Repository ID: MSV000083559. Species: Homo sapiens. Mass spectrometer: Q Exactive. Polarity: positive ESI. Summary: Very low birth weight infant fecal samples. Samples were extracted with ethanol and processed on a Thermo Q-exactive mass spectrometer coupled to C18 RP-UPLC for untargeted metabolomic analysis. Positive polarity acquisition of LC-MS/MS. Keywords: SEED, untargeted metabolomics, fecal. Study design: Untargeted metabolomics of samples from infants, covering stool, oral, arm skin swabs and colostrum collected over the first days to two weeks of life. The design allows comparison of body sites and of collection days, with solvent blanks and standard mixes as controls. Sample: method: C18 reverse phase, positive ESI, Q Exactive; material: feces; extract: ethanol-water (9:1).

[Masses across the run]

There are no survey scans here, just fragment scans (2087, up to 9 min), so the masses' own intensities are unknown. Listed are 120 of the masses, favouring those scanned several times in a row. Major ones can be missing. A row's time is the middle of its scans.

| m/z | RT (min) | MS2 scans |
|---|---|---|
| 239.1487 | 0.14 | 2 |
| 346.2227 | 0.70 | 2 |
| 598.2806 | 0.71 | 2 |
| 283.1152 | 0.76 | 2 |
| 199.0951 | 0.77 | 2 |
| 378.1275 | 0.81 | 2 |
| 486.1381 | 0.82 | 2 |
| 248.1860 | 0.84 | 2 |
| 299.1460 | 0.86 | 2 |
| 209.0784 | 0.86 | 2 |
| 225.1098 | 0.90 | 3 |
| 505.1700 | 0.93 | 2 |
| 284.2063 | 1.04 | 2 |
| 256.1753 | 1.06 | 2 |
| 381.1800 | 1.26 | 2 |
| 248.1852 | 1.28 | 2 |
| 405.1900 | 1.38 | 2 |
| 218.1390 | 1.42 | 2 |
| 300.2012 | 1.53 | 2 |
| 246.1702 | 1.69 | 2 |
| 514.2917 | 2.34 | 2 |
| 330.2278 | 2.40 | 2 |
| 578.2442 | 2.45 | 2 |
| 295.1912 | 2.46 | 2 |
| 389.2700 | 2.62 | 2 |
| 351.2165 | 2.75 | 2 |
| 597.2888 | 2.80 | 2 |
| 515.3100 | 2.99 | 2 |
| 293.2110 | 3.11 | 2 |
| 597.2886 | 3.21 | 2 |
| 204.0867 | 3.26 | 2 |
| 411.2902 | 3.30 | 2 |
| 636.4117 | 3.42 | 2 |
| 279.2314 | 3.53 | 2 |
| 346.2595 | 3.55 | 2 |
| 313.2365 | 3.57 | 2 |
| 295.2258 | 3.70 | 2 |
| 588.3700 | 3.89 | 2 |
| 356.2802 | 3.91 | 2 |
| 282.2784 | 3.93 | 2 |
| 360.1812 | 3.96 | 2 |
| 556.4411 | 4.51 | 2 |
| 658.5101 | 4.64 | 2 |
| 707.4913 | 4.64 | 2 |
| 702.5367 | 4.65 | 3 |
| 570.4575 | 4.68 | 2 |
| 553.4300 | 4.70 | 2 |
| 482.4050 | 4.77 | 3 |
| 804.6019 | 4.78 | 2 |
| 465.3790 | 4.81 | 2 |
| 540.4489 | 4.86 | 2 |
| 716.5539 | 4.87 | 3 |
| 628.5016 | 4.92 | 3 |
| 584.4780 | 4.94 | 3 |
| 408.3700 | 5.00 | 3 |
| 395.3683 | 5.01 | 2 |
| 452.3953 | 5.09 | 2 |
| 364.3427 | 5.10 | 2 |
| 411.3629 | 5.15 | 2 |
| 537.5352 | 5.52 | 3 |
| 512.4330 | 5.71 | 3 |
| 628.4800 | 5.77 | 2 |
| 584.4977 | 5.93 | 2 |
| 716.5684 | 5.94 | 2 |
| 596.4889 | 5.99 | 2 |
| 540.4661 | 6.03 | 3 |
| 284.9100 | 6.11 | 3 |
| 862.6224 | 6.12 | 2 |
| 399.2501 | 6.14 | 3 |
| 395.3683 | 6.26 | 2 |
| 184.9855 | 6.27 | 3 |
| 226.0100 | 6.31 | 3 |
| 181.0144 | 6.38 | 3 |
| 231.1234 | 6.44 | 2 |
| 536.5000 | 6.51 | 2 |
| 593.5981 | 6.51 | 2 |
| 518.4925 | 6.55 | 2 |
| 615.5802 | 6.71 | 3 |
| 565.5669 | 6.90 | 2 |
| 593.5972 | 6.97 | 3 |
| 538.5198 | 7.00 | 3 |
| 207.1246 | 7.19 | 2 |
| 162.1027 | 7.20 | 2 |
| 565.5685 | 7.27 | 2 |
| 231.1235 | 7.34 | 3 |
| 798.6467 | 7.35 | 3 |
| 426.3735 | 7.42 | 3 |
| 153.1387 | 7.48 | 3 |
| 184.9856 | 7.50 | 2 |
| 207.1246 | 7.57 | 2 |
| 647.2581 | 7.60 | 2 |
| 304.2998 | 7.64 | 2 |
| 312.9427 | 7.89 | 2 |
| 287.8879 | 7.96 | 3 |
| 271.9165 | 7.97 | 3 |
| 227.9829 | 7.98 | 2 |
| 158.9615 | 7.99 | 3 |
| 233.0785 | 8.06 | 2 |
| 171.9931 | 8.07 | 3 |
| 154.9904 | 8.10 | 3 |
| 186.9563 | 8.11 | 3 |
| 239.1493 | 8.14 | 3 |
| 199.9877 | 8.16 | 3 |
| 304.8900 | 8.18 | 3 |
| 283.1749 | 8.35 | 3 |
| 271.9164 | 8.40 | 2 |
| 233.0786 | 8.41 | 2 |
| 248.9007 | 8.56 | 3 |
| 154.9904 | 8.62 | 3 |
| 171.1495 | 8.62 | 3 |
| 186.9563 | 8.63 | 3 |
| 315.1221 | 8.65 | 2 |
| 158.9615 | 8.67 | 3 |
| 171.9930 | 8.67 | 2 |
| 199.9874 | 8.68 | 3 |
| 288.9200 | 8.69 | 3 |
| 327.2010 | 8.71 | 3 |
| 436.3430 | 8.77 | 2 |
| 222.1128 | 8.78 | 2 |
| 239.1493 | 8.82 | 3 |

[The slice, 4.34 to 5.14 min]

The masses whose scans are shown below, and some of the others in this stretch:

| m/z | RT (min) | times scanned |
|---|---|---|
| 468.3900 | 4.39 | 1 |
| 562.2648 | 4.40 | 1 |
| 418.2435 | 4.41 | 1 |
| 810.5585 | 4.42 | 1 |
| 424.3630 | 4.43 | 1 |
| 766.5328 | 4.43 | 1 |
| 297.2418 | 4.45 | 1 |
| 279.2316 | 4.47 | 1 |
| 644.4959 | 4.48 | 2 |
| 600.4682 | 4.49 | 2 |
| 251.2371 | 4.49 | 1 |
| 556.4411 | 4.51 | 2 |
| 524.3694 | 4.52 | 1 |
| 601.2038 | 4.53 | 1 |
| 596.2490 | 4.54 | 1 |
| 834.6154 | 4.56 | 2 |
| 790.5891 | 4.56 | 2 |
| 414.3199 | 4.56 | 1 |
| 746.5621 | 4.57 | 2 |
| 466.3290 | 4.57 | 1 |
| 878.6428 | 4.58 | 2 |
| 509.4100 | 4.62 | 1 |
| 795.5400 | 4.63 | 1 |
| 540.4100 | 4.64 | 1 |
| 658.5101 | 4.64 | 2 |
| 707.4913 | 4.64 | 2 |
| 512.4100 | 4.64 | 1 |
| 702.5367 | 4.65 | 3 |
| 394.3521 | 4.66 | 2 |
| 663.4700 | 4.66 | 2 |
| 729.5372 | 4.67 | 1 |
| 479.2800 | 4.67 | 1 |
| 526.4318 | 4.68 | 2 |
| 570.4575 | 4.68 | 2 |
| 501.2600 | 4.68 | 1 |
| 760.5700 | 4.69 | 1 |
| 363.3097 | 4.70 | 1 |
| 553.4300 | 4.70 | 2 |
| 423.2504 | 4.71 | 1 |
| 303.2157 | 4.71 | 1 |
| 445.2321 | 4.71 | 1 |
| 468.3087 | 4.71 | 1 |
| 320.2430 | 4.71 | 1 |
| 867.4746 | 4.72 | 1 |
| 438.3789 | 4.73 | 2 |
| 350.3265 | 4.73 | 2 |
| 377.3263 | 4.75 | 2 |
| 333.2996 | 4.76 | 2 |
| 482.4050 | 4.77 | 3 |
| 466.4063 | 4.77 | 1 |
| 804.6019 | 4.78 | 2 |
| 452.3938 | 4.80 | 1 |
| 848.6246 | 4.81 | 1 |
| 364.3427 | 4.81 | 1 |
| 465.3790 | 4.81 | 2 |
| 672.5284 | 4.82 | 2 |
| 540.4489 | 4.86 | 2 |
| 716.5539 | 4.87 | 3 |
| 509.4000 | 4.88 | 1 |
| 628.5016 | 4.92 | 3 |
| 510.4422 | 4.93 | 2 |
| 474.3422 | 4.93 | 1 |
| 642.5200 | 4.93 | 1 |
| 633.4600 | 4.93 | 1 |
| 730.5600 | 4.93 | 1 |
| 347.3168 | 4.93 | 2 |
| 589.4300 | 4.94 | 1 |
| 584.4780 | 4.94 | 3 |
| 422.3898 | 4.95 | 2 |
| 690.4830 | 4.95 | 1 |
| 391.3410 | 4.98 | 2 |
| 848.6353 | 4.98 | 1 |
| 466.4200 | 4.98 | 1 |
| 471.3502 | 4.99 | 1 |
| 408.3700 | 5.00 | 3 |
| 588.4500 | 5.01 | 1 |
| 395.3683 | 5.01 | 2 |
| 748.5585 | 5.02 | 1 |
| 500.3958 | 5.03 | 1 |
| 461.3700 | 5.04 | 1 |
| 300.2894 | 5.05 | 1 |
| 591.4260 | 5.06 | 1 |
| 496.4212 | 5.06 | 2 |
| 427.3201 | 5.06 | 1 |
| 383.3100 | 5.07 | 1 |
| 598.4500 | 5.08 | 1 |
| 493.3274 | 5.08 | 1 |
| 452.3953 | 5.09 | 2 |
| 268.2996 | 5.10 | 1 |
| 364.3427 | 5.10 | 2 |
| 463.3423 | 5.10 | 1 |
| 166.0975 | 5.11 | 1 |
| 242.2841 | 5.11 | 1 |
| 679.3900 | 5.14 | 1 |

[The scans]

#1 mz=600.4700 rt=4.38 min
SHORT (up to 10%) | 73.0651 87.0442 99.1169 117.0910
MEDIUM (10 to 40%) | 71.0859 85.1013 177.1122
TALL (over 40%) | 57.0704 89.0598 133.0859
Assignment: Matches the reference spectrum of Polidocanol. Formula C30H62O10, ion [M+NH4]+, structure CCCCCCCCCCCCOCCOCCOCCOCCOCCOCCOCCOCCOCCO. Chain, branch and double-bond positions are not determined. Class: Organooxygen compounds.
Annotated peaks:
57.0704 C4H9+
71.0859 C5H11+
73.0651 C4H9O+
85.1013 C6H13+
87.0442 C4H7O2+
89.0598 C4H9O2+
99.1169 C7H15+
117.0910 C6H13O2+
133.0859 C6H13O3+
177.1122 C8H17O4+

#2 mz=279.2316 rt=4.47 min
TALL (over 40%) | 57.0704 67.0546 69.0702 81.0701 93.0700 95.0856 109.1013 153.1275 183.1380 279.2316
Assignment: The ion is C18H31O2+. Likely class: Fatty Acyls.
Annotated peaks:
57.0704 C4H9+
67.0546 C5H7+
69.0702 C5H9+
81.0701 C6H9+
93.0700 C7H9+
95.0856 C7H11+
109.1013 C8H13+
153.1275 C10H17O+
183.1380 C11H19O2+ loss of C7H12
279.2316 precursor

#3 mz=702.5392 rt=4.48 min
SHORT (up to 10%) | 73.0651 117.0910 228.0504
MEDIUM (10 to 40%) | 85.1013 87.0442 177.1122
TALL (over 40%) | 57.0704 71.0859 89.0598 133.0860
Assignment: Likely formula C35H72O12 ([M+NH4]+, ion C35H76NO12+). Likely class: Organooxygen compounds.
Annotated peaks:
57.0704 C4H9+
71.0859 C5H11+
73.0651 C4H9O+
85.1013 C6H13+
87.0442 C4H7O2+
89.0598 C4H9O2+
117.0910 C6H13O2+
133.0860 C6H13O3+
177.1122 C8H17O4+
228.0504 C9H10NO6+

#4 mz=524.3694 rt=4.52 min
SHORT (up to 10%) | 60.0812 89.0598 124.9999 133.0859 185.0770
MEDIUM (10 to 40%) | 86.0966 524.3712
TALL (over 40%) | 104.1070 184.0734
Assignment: lysophosphatidylcholine; LPC 18:0; C26H54NO7P; [M+H]+.
Annotated peaks:
60.0812 C3H10N+
86.0966 C5H12N+
104.1070 C5H14NO+
124.9999 C2H6O4P+
184.0734 C5H15NO4P+
524.3712 precursor

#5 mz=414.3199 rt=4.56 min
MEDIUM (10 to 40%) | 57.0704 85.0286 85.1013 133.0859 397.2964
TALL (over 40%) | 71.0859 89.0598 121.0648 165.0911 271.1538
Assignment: The ion is C23H44NO5+.
Annotated peaks:
57.0704 C4H9+
71.0859 C5H11+
85.0286 C4H5O2+
85.1013 C6H13+
121.0648 C8H9O+
165.0911 C10H13O2+
271.1538 C14H23O5+
397.2964 C23H41O5+ loss of NH3

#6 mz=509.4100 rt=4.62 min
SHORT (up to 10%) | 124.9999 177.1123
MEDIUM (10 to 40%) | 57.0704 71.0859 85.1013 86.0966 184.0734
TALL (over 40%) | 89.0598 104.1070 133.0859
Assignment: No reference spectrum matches. Formula: undetermined. Fragments with one fitting formula: 104.1070 C5H14NO+, 89.0598 C4H9O2+, 86.0966 C5H12N+, 85.1013 C6H13+, 71.0859 C5H11+, 57.0704 C4H9+. Commonly read as 104.1070 (choline), 89.0598 (polyethylene glycol unit), though other structures fit.

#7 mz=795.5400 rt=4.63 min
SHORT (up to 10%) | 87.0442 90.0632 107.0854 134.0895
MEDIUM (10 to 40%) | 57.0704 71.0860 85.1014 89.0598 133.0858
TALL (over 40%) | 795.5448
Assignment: Likely formula C39H80O14 ([M+Na]+, ion C39H80NaO14+). This ion alone may not settle the call.
Annotated peaks:
57.0704 C4H9+
71.0860 C5H11+
85.1014 C6H13+
87.0442 C4H7O2+
89.0598 C4H9O2+
107.0854 C8H11+
133.0858 C6H13O3+
795.5448 precursor

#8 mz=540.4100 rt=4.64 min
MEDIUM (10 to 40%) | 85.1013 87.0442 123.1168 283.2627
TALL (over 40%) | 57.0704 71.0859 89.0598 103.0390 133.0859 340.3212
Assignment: The ion is C27H58NO9+. Likely class: Carboxylic acids and derivatives.
Annotated peaks:
57.0704 C4H9+
71.0859 C5H11+
85.1013 C6H13+
87.0442 C4H7O2+
89.0598 C4H9O2+
103.0390 C4H7O3+
123.1168 C9H15+
133.0859 C6H13O3+
283.2627 C18H35O2+

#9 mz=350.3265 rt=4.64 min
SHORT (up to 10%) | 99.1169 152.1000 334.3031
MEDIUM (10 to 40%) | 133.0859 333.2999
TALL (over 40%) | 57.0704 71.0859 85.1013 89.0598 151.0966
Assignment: Tentatively 2-[2-(2-tridecoxyethoxy)ethoxy]ethanol, CCCCCCCCCCCCCOCCOCCOCCO or a related isomer (C19H40O4, [M+NH4]+). Likely class: Organooxygen compounds.
Annotated peaks:
57.0704 C4H9+
71.0859 C5H11+
85.1013 C6H13+
99.1169 C7H15+
151.0966 C6H15O4+
333.2999 C19H41O4+ loss of NH3

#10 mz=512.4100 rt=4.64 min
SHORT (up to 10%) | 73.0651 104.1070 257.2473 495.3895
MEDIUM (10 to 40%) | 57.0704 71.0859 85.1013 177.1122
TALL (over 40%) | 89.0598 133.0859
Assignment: Precursor ion composition C33H54NO3+; no structure assigned.
Annotated peaks:
57.0704 C4H9+
71.0859 C5H11+
73.0651 C4H9O+
85.1013 C6H13+
104.1070 C5H14NO+
257.2473 C16H33O2+

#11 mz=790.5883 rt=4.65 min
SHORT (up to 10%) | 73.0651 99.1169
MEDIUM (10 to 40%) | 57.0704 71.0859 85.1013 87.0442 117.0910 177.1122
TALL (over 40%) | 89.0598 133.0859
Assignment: Comes out with scan 7, and the two masses fit one molecule, C39H80O14, as [M+Na]+ there and [M+NH4]+ here. So this ion is probably C39H84NO14+.
Annotated peaks:
57.0704 C4H9+
71.0859 C5H11+
73.0651 C4H9O+
85.1013 C6H13+
87.0442 C4H7O2+
89.0598 C4H9O2+
99.1169 C7H15+
117.0910 C6H13O2+
133.0859 C6H13O3+
177.1122 C8H17O4+
Possible structures for C39H80O14 [M+NH4]+ (probability):
CCCCCCCCCCCCCOCCOCCOCCOCCOCCOCCOCCOCCOCCOCCOCCOCCOCCO 0.26
CC(C)CCCCCCCCCCOCCOCCOCCOCCOCCOCCOCCOCCOCCOCCOCCOCCOCCO 0.05
something else 0.69

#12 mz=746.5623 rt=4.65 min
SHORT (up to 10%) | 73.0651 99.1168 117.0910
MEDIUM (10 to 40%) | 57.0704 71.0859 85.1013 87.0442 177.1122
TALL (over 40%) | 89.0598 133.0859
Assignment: Likely formula C37H76O13 ([M+NH4]+, ion C37H80NO13+). Likely class: Organooxygen compounds.
Annotated peaks:
57.0704 C4H9+
71.0859 C5H11+
73.0651 C4H9O+
85.1013 C6H13+
87.0442 C4H7O2+
89.0598 C4H9O2+
99.1168 C7H15+
117.0910 C6H13O2+
133.0859 C6H13O3+
177.1122 C8H17O4+

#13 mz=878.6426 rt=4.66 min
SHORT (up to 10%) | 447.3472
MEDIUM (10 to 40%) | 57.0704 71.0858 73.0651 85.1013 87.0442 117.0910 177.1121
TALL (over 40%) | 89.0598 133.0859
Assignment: Tentatively CCCCCCCCCCCCCOCCOCCOCCOCCOCCOCCOCCOCCOCCOCCOCCOCCOCCOCCOCCO or a related isomer (C43H88O16, [M+NH4]+). Likely class: Organooxygen compounds.
Annotated peaks:
57.0704 C4H9+
71.0858 C5H11+
73.0651 C4H9O+
85.1013 C6H13+
87.0442 C4H7O2+
89.0598 C4H9O2+
117.0910 C6H13O2+
133.0859 C6H13O3+
177.1121 C8H17O4+
447.3472 C28H47O4+
Possible structures for C43H88O16 [M+NH4]+ (probability):
CCCCCCCCCCCCCOCCOCCOCCOCCOCCOCCOCCOCCOCCOCCOCCOCCOCCOCCOCCO 0.28
CC(C)CCCCCCCCCCOCCOCCOCCOCCOCCOCCOCCOCCOCCOCCOCCOCCOCCOCCOCCO 0.07
something else 0.65

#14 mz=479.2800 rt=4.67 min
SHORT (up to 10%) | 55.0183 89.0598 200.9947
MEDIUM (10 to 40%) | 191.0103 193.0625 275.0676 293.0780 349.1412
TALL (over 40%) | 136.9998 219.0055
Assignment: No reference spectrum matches. Formula: undetermined. Fragments with one fitting formula: 89.0598 C4H9O2+, 55.0183 C3H3O+.

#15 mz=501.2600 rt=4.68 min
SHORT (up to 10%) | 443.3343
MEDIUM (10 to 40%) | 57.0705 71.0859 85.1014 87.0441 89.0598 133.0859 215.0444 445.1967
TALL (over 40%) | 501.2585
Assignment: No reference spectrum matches. Formula candidates: C27H37N2O7+, score 0.10. Losses from the precursor: C4H8 to 445.1967. Fragments with one fitting formula: 89.0598 C4H9O2+, 87.0441 C4H7O2+, 85.1014 C6H13+, 71.0859 C5H11+, 57.0705 C4H9+. Commonly read as 89.0598 (polyethylene glycol unit), though other structures fit.

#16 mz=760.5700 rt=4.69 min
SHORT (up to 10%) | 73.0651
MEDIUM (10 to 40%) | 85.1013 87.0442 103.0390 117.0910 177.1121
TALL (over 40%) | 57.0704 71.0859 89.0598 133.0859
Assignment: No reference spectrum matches. Formula: undetermined. Fragments with one fitting formula: 103.0390 C4H7O3+, 89.0598 C4H9O2+, 87.0442 C4H7O2+, 85.1013 C6H13+, 73.0651 C4H9O+, 71.0859 C5H11+, 57.0704 C4H9+. Commonly read as 89.0598 (polyethylene glycol unit), though other structures fit.

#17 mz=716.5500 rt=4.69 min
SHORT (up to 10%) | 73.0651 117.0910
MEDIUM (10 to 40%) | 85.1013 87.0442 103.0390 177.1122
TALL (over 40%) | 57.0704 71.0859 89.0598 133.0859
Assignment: Tentatively CCCCCCCCCCCCCCOCCOCCOCCOCCOCCOCCOCCOCCOCCOCCOCCO or a related isomer (C36H74O12, [M+NH4]+). Likely class: Organooxygen compounds.
Annotated peaks:
57.0704 C4H9+
71.0859 C5H11+
73.0651 C4H9O+
85.1013 C6H13+
87.0442 C4H7O2+
89.0598 C4H9O2+
103.0390 C4H7O3+
117.0910 C6H13O2+
133.0859 C6H13O3+
177.1122 C8H17O4+

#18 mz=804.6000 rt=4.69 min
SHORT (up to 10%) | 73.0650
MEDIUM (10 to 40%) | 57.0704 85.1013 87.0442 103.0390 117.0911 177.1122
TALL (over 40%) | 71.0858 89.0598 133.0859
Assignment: Tentatively CCCCCCCCCCCCCCOCCOCCOCCOCCOCCOCCOCCOCCOCCOCCOCCOCCOCCO or a related isomer (C40H82O14, [M+NH4]+). Likely class: Organooxygen compounds.
Annotated peaks:
57.0704 C4H9+
71.0858 C5H11+
73.0650 C4H9O+
85.1013 C6H13+
87.0442 C4H7O2+
89.0598 C4H9O2+
103.0390 C4H7O3+
117.0911 C6H13O2+
133.0859 C6H13O3+
177.1122 C8H17O4+

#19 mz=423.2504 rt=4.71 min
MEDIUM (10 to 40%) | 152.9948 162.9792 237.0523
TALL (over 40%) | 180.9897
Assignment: [M+H]+ of C20H39O7P; best candidate, uncertain: dibutyl 2-dibutoxyphosphorylbutanedioate, CCCCOC(=O)CC(C(=O)OCCCC)P(=O)(OCCCC)OCCCC. Likely class: Organic phosphonic acids and derivatives.
Annotated peaks:
152.9948 C3H6O5P+
162.9792 C4H4O5P+
180.9897 C4H6O6P+
237.0523 C8H14O6P+
Possible structures for C20H39O7P [M+H]+ (probability):
dibutyl 2-dibutoxyphosphorylbutanedioate, CCCCOC(=O)CC(C(=O)OCCCC)P(=O)(OCCCC)OCCCC 0.63
something else 0.37

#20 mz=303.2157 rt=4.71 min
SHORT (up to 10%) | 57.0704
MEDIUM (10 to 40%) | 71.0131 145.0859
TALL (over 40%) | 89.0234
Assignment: [M+H]+ of C16H30O5; best candidate, uncertain: dibutyl 2-butoxybutanedioate, CCCCOC(=O)CC(OCCCC)C(=O)OCCCC.
Annotated peaks:
57.0704 C4H9+
71.0131 C3H3O2+
89.0234 C3H5O3+
145.0859 C7H13O3+
Possible structures for C16H30O5 [M+H]+ (probability):
dibutyl 2-butoxybutanedioate, CCCCOC(=O)CC(OCCCC)C(=O)OCCCC 0.60
bis(2-methylpropyl) 2-(2-methylpropoxy)butanedioate, CC(C)COC(=O)CC(OCC(C)C)C(=O)OCC(C)C 0.09
something else 0.31

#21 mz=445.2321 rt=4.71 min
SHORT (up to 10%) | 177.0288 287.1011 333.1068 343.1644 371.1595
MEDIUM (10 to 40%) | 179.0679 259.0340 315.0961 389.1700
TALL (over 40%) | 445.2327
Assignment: Elutes with scan 19, and together they fit one molecule, C20H39O7P, as [M+H]+ there and [M+Na]+ here. [M+Na]+ of C20H39O7P; best candidate, uncertain: dibutyl 2-dibutoxyphosphorylbutanedioate, CCCCOC(=O)CC(C(=O)OCCCC)P(=O)(OCCCC)OCCCC. Likely class: Organic phosphonic acids and derivatives.
Annotated peaks:
177.0288 C4H11NaO4P+
179.0679 C8H12NaO3+
259.0340 C8H13NaO6P+
287.1011 C11H21NaO5P+
315.0961 C12H21NaO6P+
333.1068 C12H23NaO7P+
343.1644 C15H29NaO5P+
371.1595 C16H29NaO6P+ loss of C4H10O
389.1700 C16H31NaO7P+ loss of C4H8
445.2327 precursor
Possible structures for C20H39O7P [M+Na]+ (probability):
dibutyl 2-dibutoxyphosphorylbutanedioate, CCCCOC(=O)CC(C(=O)OCCCC)P(=O)(OCCCC)OCCCC 0.54
CC(C)COC(=O)CC(C(=O)OCC(C)C)P(=O)(OCC(C)C)OCC(C)C (in silico) 0.06
something else 0.40

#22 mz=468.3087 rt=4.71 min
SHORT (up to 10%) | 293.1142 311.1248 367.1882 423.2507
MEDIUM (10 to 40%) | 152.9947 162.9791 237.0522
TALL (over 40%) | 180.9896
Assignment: Likely formula C22H43O7P ([M+NH4]+, ion C22H47NO7P+).
Annotated peaks:
152.9947 C3H6O5P+
162.9791 C4H4O5P+
180.9896 C4H6O6P+
237.0522 C8H14O6P+
311.1248 C12H24O7P+
367.1882 C16H32O7P+
423.2507 C20H40O7P+ loss of C2H7N

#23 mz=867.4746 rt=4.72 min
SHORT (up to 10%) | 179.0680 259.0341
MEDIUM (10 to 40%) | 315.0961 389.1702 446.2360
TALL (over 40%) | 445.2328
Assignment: Comes out with scan 19, and the two masses fit one molecule, C20H39O7P, as [M+H]+ there and [2M+Na]+ here. That would make the ion C40H78NaO14P2+.
Annotated peaks:
179.0680 C8H12NaO3+
259.0341 C8H13NaO6P+
315.0961 C12H21NaO6P+

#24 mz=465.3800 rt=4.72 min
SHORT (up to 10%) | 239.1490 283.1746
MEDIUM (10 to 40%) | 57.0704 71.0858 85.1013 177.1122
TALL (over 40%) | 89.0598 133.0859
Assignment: Likely formula C25H52O7 ([M+H]+, ion C25H53O7+). Likely class: Organooxygen compounds.
Annotated peaks:
57.0704 C4H9+
71.0858 C5H11+
85.1013 C6H13+
239.1490 C10H23O6+
283.1746 C12H27O7+

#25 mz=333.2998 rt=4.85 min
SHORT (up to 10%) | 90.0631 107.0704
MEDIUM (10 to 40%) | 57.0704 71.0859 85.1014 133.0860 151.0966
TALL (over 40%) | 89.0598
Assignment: This mass peaks at the same time as that of scan 9, and together they fit one molecule, C19H40O4, as [M+NH4]+ there and [M+H]+ here. Tentatively 2-[2-(2-tridecoxyethoxy)ethoxy]ethanol, CCCCCCCCCCCCCOCCOCCOCCO or a related isomer (C19H40O4, [M+H]+). Likely class: Organooxygen compounds.
Annotated peaks:
57.0704 C4H9+
71.0859 C5H11+
85.1014 C6H13+
107.0704 C4H11O3+
151.0966 C6H15O4+

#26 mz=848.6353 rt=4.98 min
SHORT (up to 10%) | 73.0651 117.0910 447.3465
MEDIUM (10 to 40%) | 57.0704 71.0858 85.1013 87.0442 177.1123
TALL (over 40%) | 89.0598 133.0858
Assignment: Likely formula C42H86O15 ([M+NH4]+, ion C42H90NO15+). Likely class: Organooxygen compounds.
Annotated peaks:
57.0704 C4H9+
71.0858 C5H11+
73.0651 C4H9O+
85.1013 C6H13+
87.0442 C4H7O2+
89.0598 C4H9O2+
117.0910 C6H13O2+
133.0858 C6H13O3+
177.1123 C8H17O4+
447.3465 C28H47O4+

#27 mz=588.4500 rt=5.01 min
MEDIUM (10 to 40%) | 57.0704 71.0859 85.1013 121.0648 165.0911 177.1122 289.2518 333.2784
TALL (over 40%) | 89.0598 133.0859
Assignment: The ion is C32H62NO8+.
Annotated peaks:
57.0704 C4H9+
71.0859 C5H11+
85.1013 C6H13+
121.0648 C8H9O+
165.0911 C10H13O2+
289.2518 C20H33O+

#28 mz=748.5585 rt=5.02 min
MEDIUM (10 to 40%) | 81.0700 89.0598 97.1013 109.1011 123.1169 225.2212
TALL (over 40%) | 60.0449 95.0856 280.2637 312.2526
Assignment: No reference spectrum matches. Formula candidates: C40H78NO11+, score 0.51. Under C40H78NO11+: assigned product ions: 312.2526 C18H34NO3+, 280.2637 C18H34NO+, 225.2212 C15H29O+, 123.1169 C9H15+, 109.1011 C8H13+, 97.1013 C7H13+, 95.0856 C7H11+, 81.0700 C6H9+, 60.0449 C2H6NO+.

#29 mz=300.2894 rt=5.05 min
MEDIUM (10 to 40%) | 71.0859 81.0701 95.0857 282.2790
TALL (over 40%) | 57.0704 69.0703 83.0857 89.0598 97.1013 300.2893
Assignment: The ion is C18H38NO2+. Likely class: Fatty Acyls.
Annotated peaks:
57.0704 C4H9+
69.0703 C5H9+
71.0859 C5H11+
81.0701 C6H9+
83.0857 C6H11+
95.0857 C7H11+
97.1013 C7H13+
282.2790 C18H36NO+ loss of H2O
300.2893 precursor

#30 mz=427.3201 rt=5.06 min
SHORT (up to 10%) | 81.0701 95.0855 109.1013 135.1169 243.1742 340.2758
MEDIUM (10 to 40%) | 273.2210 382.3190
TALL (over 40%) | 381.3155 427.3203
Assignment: Likely formula C28H42O3 ([M+H]+, ion C28H43O3+).
Annotated peaks:
81.0701 C6H9+
95.0855 C7H11+
109.1013 C8H13+
135.1169 C10H15+
243.1742 C17H23O+
273.2210 C19H29O+
340.2758 C24H36O+•
381.3155 C27H41O+ loss of CH2O2
427.3203 precursor
Possible structures for C28H42O3 [M+H]+ (probability):
CC1(C)CCCC2(C)C1CCC1(C)C3CCC4(C)CCC(C(=O)O)CC4C3=CC(=O)C12 0.31
something else 0.69

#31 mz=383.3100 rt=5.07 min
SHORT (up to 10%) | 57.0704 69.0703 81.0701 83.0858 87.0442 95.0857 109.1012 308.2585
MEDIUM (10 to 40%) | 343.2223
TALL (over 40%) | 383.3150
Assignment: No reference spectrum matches. Formula: undetermined. Fragments with one fitting formula: 109.1012 C8H13+, 95.0857 C7H11+, 87.0442 C4H7O2+, 83.0858 C6H11+, 81.0701 C6H9+, 69.0703 C5H9+, 57.0704 C4H9+.

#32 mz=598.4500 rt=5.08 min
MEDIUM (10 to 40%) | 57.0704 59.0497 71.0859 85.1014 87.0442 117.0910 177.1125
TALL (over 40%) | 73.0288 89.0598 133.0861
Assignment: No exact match. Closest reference: Polidocanol, CCCCCCCCCCCCOCCOCCOCCOCCOCCOCCOCCOCCOCCO ([M+NH4]+ 600.4681), shifted by -2.0157 (-H2). 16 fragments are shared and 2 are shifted. Formula C30H60O10, [M+NH4]+. The link is tentative.
Annotated peaks:
57.0704 C4H9+
71.0859 C5H11+
85.1014 C6H13+
87.0442 C4H7O2+
89.0598 C4H9O2+
117.0910 C6H13O2+
133.0861 C6H13O3+
177.1125 C8H17O4+

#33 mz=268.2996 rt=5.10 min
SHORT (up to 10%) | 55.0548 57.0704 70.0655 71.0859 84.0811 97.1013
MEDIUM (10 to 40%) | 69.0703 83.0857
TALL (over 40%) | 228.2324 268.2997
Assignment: The ion is C18H38N+.

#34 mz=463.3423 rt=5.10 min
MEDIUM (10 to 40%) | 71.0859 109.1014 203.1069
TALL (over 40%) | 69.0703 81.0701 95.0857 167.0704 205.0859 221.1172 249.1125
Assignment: Tentative composition C28H47O5+.
Annotated peaks:
69.0703 C5H9+
71.0859 C5H11+
81.0701 C6H9+
95.0857 C7H11+
109.1014 C8H13+
167.0704 C9H11O3+
203.1069 C13H15O2+
205.0859 C12H13O3+
221.1172 C13H17O3+
249.1125 C14H17O4+

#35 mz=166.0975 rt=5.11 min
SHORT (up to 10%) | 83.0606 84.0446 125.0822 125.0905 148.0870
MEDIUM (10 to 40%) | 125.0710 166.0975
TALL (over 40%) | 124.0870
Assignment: Likely formula C8H11N3O ([M+H]+, ion C8H12N3O+).
Annotated peaks:
83.0606 C4H7N2+ loss of C4H5NO
84.0446 C4H6NO+ loss of C4H6N2
124.0870 C6H10N3+ loss of C2H2O
125.0710 C6H9N2O+ loss of C2H3N
148.0870 C8H10N3+ loss of H2O
166.0975 precursor
Possible structures for C8H11N3O [M+H]+ (probability):
N-(2,5-dimethylpyrimidin-4-yl)acetamide, CC(=O)Nc1nc(C)ncc1C (in silico) 0.09
CC(=O)Nc1cnc(C)nc1C (in silico) 0.04
CC(=O)Nc1nc(C)cnc1C (in silico) 0.04
something else 0.83

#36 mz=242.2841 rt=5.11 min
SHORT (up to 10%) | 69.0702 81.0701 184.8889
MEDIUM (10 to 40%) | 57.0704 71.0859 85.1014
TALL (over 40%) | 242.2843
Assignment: The ion is C16H36N+. Likely class: Organonitrogen compounds.
Annotated peaks:
57.0704 C4H9+
69.0702 C5H9+
71.0859 C5H11+
85.1014 C6H13+
242.2843 precursor

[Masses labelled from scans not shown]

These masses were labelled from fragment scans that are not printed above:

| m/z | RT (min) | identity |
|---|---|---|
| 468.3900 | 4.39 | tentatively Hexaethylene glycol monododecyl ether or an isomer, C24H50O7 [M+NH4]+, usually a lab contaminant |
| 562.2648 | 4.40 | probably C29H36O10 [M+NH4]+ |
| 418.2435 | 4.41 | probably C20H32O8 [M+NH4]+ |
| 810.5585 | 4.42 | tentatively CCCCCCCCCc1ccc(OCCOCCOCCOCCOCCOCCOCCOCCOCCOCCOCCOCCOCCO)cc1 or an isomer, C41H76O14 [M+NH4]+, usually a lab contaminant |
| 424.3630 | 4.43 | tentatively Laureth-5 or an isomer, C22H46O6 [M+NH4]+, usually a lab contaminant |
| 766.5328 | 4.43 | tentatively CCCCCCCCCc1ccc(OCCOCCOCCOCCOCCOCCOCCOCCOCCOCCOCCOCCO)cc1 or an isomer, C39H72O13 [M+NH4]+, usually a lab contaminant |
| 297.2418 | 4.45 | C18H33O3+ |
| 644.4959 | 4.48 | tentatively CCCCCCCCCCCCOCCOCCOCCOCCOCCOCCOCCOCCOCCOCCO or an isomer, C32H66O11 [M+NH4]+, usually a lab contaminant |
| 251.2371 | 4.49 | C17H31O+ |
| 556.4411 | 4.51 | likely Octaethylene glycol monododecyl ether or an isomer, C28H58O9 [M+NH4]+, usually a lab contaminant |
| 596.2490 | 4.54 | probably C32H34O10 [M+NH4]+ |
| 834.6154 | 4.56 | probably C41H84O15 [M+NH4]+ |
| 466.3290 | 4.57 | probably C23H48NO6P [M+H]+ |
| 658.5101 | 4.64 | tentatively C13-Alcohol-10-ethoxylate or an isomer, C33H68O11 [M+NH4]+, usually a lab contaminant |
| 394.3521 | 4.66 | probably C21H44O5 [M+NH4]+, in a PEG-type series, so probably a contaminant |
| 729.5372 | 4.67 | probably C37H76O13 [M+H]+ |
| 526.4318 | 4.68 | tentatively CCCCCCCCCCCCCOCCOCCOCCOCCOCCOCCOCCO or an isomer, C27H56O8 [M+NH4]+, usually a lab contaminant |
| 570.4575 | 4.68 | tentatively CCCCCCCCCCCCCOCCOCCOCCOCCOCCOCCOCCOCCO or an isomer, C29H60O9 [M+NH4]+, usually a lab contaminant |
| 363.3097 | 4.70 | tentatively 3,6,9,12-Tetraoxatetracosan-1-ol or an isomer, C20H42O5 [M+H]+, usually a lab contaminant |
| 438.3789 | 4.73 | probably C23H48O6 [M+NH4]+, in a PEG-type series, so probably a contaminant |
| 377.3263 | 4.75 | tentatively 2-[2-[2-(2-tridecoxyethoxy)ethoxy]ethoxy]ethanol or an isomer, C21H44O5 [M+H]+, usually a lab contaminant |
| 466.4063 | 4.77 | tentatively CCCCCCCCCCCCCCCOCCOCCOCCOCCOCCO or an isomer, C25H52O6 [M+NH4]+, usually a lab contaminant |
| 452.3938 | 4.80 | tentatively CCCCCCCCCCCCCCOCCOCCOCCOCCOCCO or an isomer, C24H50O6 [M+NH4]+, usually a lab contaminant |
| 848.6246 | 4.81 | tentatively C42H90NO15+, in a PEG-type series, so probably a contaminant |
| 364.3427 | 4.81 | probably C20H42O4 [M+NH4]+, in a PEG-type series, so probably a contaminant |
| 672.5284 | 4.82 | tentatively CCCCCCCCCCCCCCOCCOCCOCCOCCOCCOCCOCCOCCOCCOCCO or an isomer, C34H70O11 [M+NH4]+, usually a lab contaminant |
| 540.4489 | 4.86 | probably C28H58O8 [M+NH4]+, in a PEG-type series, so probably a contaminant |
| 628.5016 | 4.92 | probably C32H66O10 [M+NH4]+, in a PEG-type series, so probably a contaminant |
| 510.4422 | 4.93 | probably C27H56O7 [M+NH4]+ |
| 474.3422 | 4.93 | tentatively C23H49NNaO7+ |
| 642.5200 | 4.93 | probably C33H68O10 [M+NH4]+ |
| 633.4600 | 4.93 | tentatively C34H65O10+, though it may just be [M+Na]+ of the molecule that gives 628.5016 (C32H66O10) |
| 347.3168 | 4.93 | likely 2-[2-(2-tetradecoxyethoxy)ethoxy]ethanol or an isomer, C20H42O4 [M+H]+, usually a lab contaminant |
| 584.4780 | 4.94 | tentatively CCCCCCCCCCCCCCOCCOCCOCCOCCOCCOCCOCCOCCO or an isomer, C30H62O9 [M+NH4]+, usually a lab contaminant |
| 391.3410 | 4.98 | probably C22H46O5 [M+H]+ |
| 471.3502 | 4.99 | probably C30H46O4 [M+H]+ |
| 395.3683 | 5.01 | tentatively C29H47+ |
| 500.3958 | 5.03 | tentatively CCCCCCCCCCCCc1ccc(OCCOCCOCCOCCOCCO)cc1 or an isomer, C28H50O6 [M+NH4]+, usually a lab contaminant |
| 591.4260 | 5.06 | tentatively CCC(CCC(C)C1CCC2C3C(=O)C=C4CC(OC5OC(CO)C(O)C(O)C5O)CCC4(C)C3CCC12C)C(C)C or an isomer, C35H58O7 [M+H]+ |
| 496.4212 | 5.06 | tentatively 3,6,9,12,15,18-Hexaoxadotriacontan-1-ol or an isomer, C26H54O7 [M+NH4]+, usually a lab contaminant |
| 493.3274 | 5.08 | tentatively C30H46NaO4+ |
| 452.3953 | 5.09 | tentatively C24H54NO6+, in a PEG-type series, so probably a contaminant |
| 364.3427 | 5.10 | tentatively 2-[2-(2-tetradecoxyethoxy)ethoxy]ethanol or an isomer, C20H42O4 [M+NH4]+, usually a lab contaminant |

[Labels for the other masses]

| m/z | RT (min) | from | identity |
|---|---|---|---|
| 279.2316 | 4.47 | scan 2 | C18H31O2+ |
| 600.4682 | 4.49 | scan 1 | putatively Polidocanol or an isomer, C30H62O10 [M+NH4]+, usually a lab contaminant |
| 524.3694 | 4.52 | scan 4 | LPC 18:0, C26H54NO7P [M+H]+ |
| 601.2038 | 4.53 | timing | probably [M+Na]+ of the molecule that gives 596.2490 (C32H34O10) |
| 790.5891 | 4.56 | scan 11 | probably C39H80O14 [M+NH4]+ |
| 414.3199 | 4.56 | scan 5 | C23H44NO5+ |
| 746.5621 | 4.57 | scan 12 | probably C37H76O13 [M+NH4]+ |
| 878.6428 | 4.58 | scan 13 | tentatively CCCCCCCCCCCCCOCCOCCOCCOCCOCCOCCOCCOCCOCCOCCOCCOCCOCCOCCOCCO or an isomer, C43H88O16 [M+NH4]+, usually a lab contaminant |
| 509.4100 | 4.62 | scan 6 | unlabelled |
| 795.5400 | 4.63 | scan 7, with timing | probably [M+Na]+ of the molecule that gives 790.5891 (C39H80O14) |
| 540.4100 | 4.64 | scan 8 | C27H58NO9+ |
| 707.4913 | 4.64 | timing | probably [M+Na]+ of the molecule that gives 702.5367 (C35H72O12) |
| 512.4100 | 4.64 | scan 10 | C33H54NO3+ |
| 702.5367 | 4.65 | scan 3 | probably C35H72O12 [M+NH4]+ |
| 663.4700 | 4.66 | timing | probably [M+Na]+ of the molecule that gives 658.5101 (tentatively C13-Alcohol-10-ethoxylate or an isomer), usually a lab contaminant |
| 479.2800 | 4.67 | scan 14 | unlabelled |
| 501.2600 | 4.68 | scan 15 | unlabelled |
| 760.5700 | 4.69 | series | probably a PEG-type polymer or detergent, in a series with steps of C2H4O |
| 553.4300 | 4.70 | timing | probably [M+H]+ of the molecule that gives 570.4575 (tentatively CCCCCCCCCCCCCOCCOCCOCCOCCOCCOCCOCCOCCO or an isomer), usually a lab contaminant |
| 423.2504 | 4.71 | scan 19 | tentatively dibutyl 2-dibutoxyphosphorylbutanedioate, C20H39O7P [M+H]+, usually a lab contaminant |
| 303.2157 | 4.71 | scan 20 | tentatively dibutyl 2-butoxybutanedioate, C16H30O5 [M+H]+, usually a lab contaminant |
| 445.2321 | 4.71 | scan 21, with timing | probably [M+Na]+ of the molecule that gives 423.2504 (tentatively dibutyl 2-dibutoxyphosphorylbutanedioate), usually a lab contaminant |
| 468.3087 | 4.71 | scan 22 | probably C22H43O7P [M+NH4]+ |
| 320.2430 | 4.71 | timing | probably [M+NH4]+ of the molecule that gives 303.2157 (tentatively dibutyl 2-butoxybutanedioate), usually a lab contaminant |
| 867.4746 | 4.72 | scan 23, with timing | probably [2M+Na]+ of the molecule that gives 423.2504 (tentatively dibutyl 2-dibutoxyphosphorylbutanedioate), usually a lab contaminant |
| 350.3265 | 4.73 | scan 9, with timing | probably [M+NH4]+ of the molecule that gives 333.2996 (tentatively 2-[2-(2-tridecoxyethoxy)ethoxy]ethanol or an isomer), usually a lab contaminant |
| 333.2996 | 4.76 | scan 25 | tentatively 2-[2-(2-tridecoxyethoxy)ethoxy]ethanol or an isomer, C19H40O4 [M+H]+, usually a lab contaminant |
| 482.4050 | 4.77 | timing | probably [M+NH4]+ of the molecule that gives 465.3790 (C25H52O7) |
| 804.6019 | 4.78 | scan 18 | tentatively CCCCCCCCCCCCCCOCCOCCOCCOCCOCCOCCOCCOCCOCCOCCOCCOCCOCCO or an isomer, C40H82O14 [M+NH4]+, usually a lab contaminant |
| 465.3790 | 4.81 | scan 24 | probably C25H52O7 [M+H]+ |
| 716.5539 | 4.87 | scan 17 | tentatively CCCCCCCCCCCCCCOCCOCCOCCOCCOCCOCCOCCOCCOCCOCCOCCO or an isomer, C36H74O12 [M+NH4]+, usually a lab contaminant |
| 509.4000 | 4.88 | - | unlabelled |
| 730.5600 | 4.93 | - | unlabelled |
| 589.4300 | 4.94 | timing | probably [M+Na]+ of the molecule that gives 584.4780 (tentatively CCCCCCCCCCCCCCOCCOCCOCCOCCOCCOCCOCCOCCO or an isomer), usually a lab contaminant |
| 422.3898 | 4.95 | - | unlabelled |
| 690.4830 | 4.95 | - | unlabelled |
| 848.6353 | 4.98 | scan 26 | probably C42H86O15 [M+NH4]+ |
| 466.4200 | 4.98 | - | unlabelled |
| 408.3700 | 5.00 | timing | probably [M+NH4]+ of the molecule that gives 391.3410 (C22H46O5) |
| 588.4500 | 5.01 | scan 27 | C32H62NO8+ |
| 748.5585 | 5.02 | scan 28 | unlabelled |
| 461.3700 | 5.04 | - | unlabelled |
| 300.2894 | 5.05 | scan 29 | C18H38NO2+ |
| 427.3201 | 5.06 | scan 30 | probably C28H42O3 [M+H]+ |
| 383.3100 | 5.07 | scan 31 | unlabelled |
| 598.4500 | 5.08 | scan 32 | probably C30H60O10 [M+NH4]+ |
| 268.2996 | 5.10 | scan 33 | probably C18H38N+ |
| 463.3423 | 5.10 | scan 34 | tentatively C28H47O5+ |
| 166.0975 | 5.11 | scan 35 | probably C8H11N3O [M+H]+ |
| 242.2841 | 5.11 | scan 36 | C16H36N+ |
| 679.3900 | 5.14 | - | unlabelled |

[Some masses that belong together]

- At 4.54 min, 2 masses probably come from one molecule, C32H34O10: 596.2490 [M+NH4]+ and 601.2038 [M+Na]+.
- At 4.56 min, 2 masses probably come from one molecule, C39H80O14: 790.5891 [M+NH4]+ and 795.5400 [M+Na]+.
- At 4.64 min, 2 masses probably come from one molecule, tentatively C13-Alcohol-10-ethoxylate or an isomer (C33H68O11), usually a lab contaminant: 658.5101 [M+NH4]+ and 663.4700 [M+Na]+.
- At 4.65 min, 2 masses probably come from one molecule, C35H72O12: 702.5367 [M+NH4]+ and 707.4913 [M+Na]+.
- At 4.68 min, 2 masses probably come from one molecule, tentatively CCCCCCCCCCCCCOCCOCCOCCOCCOCCOCCOCCOCCO or an isomer (C29H60O9), usually a lab contaminant: 570.4575 [M+NH4]+ and 553.4300 [M+H]+.
- At 4.71 min, 3 masses probably come from one molecule, tentatively dibutyl 2-dibutoxyphosphorylbutanedioate (C20H39O7P), usually a lab contaminant: 423.2504 [M+H]+, 445.2321 [M+Na]+ and 867.4746 [2M+Na]+.
- At 4.71 min, 2 masses probably come from one molecule, tentatively dibutyl 2-butoxybutanedioate (C16H30O5), usually a lab contaminant: 303.2157 [M+H]+ and 320.2430 [M+NH4]+.
- At 4.76 min, 2 masses probably come from one molecule, tentatively 2-[2-(2-tridecoxyethoxy)ethoxy]ethanol or an isomer (C19H40O4), usually a lab contaminant: 333.2996 [M+H]+ and 350.3265 [M+NH4]+.
- At 4.81 min, 2 masses probably come from one molecule, C25H52O7: 465.3790 [M+H]+ and 482.4050 [M+NH4]+.
- At 4.94 min, 2 masses probably come from one molecule, tentatively CCCCCCCCCCCCCCOCCOCCOCCOCCOCCOCCOCCOCCO or an isomer (C30H62O9), usually a lab contaminant: 584.4780 [M+NH4]+ and 589.4300 [M+Na]+.
- At 4.98 min, 2 masses probably come from one molecule, C22H46O5: 391.3410 [M+H]+ and 408.3700 [M+NH4]+.